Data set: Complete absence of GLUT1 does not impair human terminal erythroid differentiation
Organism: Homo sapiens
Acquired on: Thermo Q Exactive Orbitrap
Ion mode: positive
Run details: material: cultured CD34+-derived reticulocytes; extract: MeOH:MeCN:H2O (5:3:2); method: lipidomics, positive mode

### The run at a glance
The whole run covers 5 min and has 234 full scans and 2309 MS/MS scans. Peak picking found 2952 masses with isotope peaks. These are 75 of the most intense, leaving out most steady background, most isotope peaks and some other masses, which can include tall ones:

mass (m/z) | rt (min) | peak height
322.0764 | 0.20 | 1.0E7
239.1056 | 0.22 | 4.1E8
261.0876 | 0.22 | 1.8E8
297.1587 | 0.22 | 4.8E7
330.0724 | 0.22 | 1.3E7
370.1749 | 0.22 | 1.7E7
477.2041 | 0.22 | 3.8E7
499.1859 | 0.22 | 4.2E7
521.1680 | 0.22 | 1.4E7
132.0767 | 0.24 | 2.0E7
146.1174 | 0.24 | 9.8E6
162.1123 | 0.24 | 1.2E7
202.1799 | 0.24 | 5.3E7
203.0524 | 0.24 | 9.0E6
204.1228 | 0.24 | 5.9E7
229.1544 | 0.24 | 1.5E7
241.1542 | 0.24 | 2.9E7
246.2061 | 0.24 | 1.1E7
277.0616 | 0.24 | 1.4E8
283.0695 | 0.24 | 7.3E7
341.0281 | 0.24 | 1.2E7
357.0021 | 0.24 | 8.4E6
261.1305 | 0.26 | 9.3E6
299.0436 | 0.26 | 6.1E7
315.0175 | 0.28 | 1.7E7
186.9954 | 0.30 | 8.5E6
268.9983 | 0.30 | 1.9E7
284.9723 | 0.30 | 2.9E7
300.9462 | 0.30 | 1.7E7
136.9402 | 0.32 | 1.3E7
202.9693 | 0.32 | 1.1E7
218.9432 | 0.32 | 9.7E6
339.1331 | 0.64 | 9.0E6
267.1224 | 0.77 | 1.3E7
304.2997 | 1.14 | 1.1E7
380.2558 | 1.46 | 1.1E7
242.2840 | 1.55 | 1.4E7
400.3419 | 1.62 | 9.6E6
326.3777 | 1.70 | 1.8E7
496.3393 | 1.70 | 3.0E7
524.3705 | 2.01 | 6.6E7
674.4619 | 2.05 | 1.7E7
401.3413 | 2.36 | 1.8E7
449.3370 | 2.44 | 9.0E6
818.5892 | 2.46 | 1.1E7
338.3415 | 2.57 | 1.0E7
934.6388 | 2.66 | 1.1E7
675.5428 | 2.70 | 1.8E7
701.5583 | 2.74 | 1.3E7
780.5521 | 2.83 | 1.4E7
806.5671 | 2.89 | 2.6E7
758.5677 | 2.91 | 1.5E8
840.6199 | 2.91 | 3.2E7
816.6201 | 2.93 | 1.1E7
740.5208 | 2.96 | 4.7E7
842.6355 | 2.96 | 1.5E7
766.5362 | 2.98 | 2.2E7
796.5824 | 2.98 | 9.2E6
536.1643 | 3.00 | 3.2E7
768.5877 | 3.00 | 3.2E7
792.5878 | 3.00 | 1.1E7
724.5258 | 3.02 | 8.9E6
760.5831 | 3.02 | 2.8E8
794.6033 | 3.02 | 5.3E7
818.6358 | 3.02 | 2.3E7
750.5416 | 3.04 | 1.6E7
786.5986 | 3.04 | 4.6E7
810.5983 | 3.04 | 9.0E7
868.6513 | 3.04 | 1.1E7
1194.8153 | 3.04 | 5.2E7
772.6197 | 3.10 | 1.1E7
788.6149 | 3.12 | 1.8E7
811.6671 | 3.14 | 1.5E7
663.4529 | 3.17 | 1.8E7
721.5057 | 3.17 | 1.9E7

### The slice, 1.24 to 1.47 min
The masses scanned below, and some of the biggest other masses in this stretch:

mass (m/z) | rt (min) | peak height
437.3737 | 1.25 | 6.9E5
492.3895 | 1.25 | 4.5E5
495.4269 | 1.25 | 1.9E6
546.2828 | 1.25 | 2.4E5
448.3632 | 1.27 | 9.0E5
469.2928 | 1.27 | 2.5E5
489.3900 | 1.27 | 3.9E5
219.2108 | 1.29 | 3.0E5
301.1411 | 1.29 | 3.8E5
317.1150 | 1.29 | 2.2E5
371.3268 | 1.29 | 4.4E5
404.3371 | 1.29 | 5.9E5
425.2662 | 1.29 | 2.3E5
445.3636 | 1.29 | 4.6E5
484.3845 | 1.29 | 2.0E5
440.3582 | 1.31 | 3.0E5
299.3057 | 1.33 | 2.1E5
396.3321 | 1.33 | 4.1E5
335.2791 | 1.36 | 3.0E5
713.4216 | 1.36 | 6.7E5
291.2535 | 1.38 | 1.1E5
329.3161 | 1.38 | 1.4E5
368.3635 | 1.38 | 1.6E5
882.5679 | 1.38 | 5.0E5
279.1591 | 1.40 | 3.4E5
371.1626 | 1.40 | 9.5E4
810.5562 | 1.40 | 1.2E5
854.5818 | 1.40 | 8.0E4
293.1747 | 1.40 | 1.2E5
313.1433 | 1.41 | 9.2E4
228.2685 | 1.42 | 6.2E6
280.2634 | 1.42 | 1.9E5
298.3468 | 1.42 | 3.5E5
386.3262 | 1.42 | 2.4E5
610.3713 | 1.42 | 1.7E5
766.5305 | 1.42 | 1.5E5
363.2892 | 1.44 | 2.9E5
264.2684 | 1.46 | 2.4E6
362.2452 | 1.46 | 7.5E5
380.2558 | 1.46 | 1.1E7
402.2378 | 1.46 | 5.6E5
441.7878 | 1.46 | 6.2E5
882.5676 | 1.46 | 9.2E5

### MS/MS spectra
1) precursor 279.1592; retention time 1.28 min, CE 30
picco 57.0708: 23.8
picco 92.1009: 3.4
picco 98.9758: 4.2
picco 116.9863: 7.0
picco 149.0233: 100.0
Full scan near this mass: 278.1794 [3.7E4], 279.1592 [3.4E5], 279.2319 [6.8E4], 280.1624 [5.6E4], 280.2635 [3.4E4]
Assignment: Tentatively MEHP, CCCCC(CC)COC(=O)c1ccccc1C(=O)O (C16H22O4, [M+H]+). Likely class: Benzene and substituted derivatives.
Peak formulas, by exact mass:
149.0233 = C8H5O3+ (C8H18O lost)
57.0708 = C4H9+
Structure candidates for C16H22O4 [M+H]+, most likely first:
MEHP, CCCCC(CC)COC(=O)c1ccccc1C(=O)O: 0.54
Dibutyl phthalate, CCCCOC(=O)c1ccccc1C(=O)OCCCC: 0.08
Octyl hydrogen phthalate, CCCCCCCCOC(=O)c1ccccc1C(=O)O: 0.06
Diisobutyl phthalate, CC(C)COC(=O)c1ccccc1C(=O)OCC(C)C: 0.04
not listed: 0.28

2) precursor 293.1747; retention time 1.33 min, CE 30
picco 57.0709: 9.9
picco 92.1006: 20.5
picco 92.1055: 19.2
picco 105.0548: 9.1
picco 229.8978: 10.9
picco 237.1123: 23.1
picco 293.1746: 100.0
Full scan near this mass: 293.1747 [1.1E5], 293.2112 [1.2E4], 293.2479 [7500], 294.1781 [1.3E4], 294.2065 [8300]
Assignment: The ion is C17H25O4+. A better scan would help confirm this.

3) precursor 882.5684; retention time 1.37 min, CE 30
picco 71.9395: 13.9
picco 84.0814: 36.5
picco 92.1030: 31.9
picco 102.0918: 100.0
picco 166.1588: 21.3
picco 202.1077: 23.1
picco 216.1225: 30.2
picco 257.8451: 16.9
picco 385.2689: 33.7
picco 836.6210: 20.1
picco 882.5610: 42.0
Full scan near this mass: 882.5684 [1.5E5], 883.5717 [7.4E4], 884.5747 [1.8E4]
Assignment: Fragments with one fitting formula: 102.0918 C5H12NO+, 84.0814 C5H10N+.

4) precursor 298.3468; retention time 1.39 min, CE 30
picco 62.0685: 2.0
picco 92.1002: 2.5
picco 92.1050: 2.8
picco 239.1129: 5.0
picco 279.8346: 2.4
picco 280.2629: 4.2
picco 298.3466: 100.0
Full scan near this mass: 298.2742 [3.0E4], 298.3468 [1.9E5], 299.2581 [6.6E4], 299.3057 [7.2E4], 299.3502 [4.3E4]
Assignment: Best ion formula, uncertain: C20H44N+. A better scan would help confirm this.

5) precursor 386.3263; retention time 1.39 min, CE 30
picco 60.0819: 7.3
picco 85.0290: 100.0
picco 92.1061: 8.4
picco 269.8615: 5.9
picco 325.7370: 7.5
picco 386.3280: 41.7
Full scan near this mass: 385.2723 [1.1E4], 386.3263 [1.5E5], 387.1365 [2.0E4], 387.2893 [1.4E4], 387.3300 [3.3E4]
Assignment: Best ion formula, uncertain: C22H44NO4+. A better scan would help confirm this.
Peak formulas, by exact mass:
386.3280 = C22H44NO4+ precursor
85.0290 = C4H5O2+
60.0819 = C3H10N+

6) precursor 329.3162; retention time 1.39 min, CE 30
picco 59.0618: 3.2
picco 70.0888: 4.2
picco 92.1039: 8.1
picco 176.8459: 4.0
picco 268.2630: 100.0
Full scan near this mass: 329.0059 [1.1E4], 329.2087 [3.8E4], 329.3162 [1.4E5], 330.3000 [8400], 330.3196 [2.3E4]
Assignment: Best ion formula, uncertain: C19H41N2O2+.

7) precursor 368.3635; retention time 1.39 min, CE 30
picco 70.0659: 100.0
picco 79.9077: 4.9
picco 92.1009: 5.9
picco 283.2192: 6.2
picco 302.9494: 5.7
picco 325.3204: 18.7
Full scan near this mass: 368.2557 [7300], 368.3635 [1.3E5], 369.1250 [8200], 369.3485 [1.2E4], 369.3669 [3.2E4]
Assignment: Best ion formula, uncertain: C22H46N3O+. Another ion of the same compound would help confirm this.
Peak formulas, by exact mass:
70.0659 = C4H8N+

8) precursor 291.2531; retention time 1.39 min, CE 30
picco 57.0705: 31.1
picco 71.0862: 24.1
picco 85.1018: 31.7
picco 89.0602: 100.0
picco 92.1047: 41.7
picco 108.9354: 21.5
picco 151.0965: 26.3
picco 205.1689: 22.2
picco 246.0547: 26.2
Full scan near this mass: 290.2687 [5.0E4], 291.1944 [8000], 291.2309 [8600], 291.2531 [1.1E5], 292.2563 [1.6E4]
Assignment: [M+H]+ of C16H34O4; a weak lead is 2-[2-(2-decoxyethoxy)ethoxy]ethanol, CCCCCCCCCCOCCOCCOCCO or something close to it. Likely class: Organooxygen compounds.
Peak formulas, by exact mass:
151.0965 = C6H15O4+ (C10H20 lost)
85.1018 = C6H13+
71.0862 = C5H11+
57.0705 = C4H9+

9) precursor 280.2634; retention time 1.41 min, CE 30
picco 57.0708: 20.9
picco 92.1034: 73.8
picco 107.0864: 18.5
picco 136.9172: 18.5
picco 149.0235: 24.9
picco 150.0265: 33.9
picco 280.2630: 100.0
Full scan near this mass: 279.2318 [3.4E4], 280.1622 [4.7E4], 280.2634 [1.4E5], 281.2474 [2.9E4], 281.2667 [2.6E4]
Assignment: Best ion formula, uncertain: C18H34NO+. Another ion of the same compound would help confirm this. Some main peaks are unassigned, so the spectrum may be mixed.

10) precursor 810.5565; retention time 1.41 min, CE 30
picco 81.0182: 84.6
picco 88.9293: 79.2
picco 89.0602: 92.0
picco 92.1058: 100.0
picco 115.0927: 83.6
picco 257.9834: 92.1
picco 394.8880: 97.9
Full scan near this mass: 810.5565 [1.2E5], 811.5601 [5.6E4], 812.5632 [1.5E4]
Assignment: The ion is C41H80NO14+. A better scan would help confirm this. Some main peaks are unassigned, so the spectrum may be mixed.

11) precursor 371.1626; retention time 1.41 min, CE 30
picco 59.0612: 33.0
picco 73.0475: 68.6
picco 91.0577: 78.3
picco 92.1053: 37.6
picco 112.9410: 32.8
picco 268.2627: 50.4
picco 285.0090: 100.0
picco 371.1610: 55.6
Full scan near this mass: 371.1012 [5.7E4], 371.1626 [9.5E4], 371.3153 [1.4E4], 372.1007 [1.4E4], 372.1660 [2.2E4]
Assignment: Reads as siloxane background ion. A better scan would help confirm this. The spectrum may be mixed.

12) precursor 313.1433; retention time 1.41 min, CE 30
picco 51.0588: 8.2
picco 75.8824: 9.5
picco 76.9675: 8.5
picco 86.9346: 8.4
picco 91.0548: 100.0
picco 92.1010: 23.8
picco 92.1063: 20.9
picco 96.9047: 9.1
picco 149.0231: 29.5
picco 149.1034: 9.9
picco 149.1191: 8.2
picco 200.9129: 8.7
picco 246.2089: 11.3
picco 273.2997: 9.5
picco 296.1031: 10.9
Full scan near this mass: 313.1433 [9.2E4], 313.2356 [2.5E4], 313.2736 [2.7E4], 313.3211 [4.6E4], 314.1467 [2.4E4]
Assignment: [M+H]+ of C19H20O4; a weak lead is Benzyl butyl phthalate, CCCCOC(=O)c1ccccc1C(=O)OCc1ccccc1 or something close to it. Likely class: Benzene and substituted derivatives. A better scan would help confirm this. The spectrum may be mixed.
Peak formulas, by exact mass:
149.0231 = C8H5O3+ (C11H16O lost)
91.0548 = C7H7+

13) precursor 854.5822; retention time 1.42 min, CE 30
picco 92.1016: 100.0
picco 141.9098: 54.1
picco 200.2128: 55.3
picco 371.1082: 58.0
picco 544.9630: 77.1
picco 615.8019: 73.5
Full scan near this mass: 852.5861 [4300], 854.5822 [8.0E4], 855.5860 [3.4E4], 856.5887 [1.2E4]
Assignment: Best ion formula, uncertain: C43H84NO15+. A better scan would help confirm this. Some main peaks are unassigned, so the spectrum may be mixed.

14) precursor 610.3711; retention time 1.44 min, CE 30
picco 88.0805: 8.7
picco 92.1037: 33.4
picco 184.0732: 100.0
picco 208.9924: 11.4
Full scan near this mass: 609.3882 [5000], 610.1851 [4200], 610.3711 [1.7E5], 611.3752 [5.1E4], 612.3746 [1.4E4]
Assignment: Likely the lipid PC 21:1;O2 (C29H56NO10P, [M+H]+).
Peak formulas, by exact mass:
184.0732 = C5H15NO4P+

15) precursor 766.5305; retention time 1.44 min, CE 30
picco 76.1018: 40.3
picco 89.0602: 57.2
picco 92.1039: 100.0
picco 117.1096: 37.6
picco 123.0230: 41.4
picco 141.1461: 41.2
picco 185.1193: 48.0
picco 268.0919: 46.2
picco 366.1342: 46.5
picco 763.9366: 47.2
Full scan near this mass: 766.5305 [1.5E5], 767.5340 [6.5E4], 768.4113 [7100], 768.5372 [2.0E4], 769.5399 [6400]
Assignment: The ion is C39H76NO13+. A better scan would help confirm this. Some main peaks are unassigned, so the spectrum may be mixed.

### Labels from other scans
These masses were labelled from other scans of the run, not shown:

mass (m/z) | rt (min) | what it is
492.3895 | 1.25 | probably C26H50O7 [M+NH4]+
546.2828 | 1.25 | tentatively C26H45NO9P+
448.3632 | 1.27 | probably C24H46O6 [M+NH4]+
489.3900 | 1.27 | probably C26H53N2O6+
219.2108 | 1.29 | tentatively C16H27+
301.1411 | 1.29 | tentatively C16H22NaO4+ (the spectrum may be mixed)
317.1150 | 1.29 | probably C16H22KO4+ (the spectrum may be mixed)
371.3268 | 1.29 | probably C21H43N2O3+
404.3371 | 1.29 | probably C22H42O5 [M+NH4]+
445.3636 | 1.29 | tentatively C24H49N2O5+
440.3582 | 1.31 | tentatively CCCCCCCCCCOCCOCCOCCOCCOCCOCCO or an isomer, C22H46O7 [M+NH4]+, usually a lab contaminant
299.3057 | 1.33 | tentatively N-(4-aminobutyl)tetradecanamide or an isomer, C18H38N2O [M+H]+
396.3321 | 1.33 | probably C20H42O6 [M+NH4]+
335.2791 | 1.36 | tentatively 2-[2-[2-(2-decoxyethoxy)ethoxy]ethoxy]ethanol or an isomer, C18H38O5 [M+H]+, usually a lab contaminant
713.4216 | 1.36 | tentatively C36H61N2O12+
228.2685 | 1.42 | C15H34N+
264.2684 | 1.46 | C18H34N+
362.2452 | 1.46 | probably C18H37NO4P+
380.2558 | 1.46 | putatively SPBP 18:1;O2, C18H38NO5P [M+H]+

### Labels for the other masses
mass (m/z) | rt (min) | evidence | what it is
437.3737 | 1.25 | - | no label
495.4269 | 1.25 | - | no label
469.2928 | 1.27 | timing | probably [M+K]+ of the molecule that gives 448.3632 (C24H46O6)
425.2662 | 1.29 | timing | probably [M+K]+ of the molecule that gives 404.3371 (C22H42O5)
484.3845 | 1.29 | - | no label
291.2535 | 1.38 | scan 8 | tentatively 2-[2-(2-decoxyethoxy)ethoxy]ethanol or an isomer, C16H34O4 [M+H]+, usually a lab contaminant
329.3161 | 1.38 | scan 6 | tentatively C19H41N2O2+
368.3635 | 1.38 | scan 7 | tentatively C22H46N3O+
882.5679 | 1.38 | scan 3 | no label
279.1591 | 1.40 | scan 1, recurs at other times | tentatively MEHP, C16H22O4 [M+H]+, usually a lab contaminant (perhaps background, or a peak's tail)
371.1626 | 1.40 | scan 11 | probably a siloxane background ion
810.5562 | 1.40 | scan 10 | probably C41H80NO14+ (the spectrum may be mixed)
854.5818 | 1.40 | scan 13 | tentatively C43H84NO15+ (the spectrum may be mixed)
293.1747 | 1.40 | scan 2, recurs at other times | probably C17H25O4+ (perhaps background, or a peak's tail)
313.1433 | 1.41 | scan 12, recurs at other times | tentatively Benzyl butyl phthalate or an isomer, C19H20O4 [M+H]+ (the spectrum may be mixed), usually a lab contaminant (perhaps background, or a peak's tail)
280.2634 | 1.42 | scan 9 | tentatively C18H34NO+ (the spectrum may be mixed)
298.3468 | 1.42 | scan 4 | tentatively C20H44N+
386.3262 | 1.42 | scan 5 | tentatively C22H44NO4+
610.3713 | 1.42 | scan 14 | likely PC 21:1;O2, C29H56NO10P [M+H]+
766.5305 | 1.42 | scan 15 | probably C39H76NO13+ (the spectrum may be mixed)
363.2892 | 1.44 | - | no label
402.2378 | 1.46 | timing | probably [M+Na]+ of the molecule that gives 380.2558 (putatively SPBP 18:1;O2)
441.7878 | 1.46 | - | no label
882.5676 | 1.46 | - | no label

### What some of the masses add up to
- At 1.27 min, 2 masses probably come from one molecule, C24H46O6: 448.3632 [M+NH4]+ and 469.2928 [M+K]+.
- At 1.29 min, 2 masses probably come from one molecule, C22H42O5: 404.3371 [M+NH4]+ and 425.2662 [M+K]+.
- At 1.46 min, 2 masses probably come from one molecule, putatively SPBP 18:1;O2 (C18H38NO5P): 380.2558 [M+H]+ and 402.2378 [M+Na]+.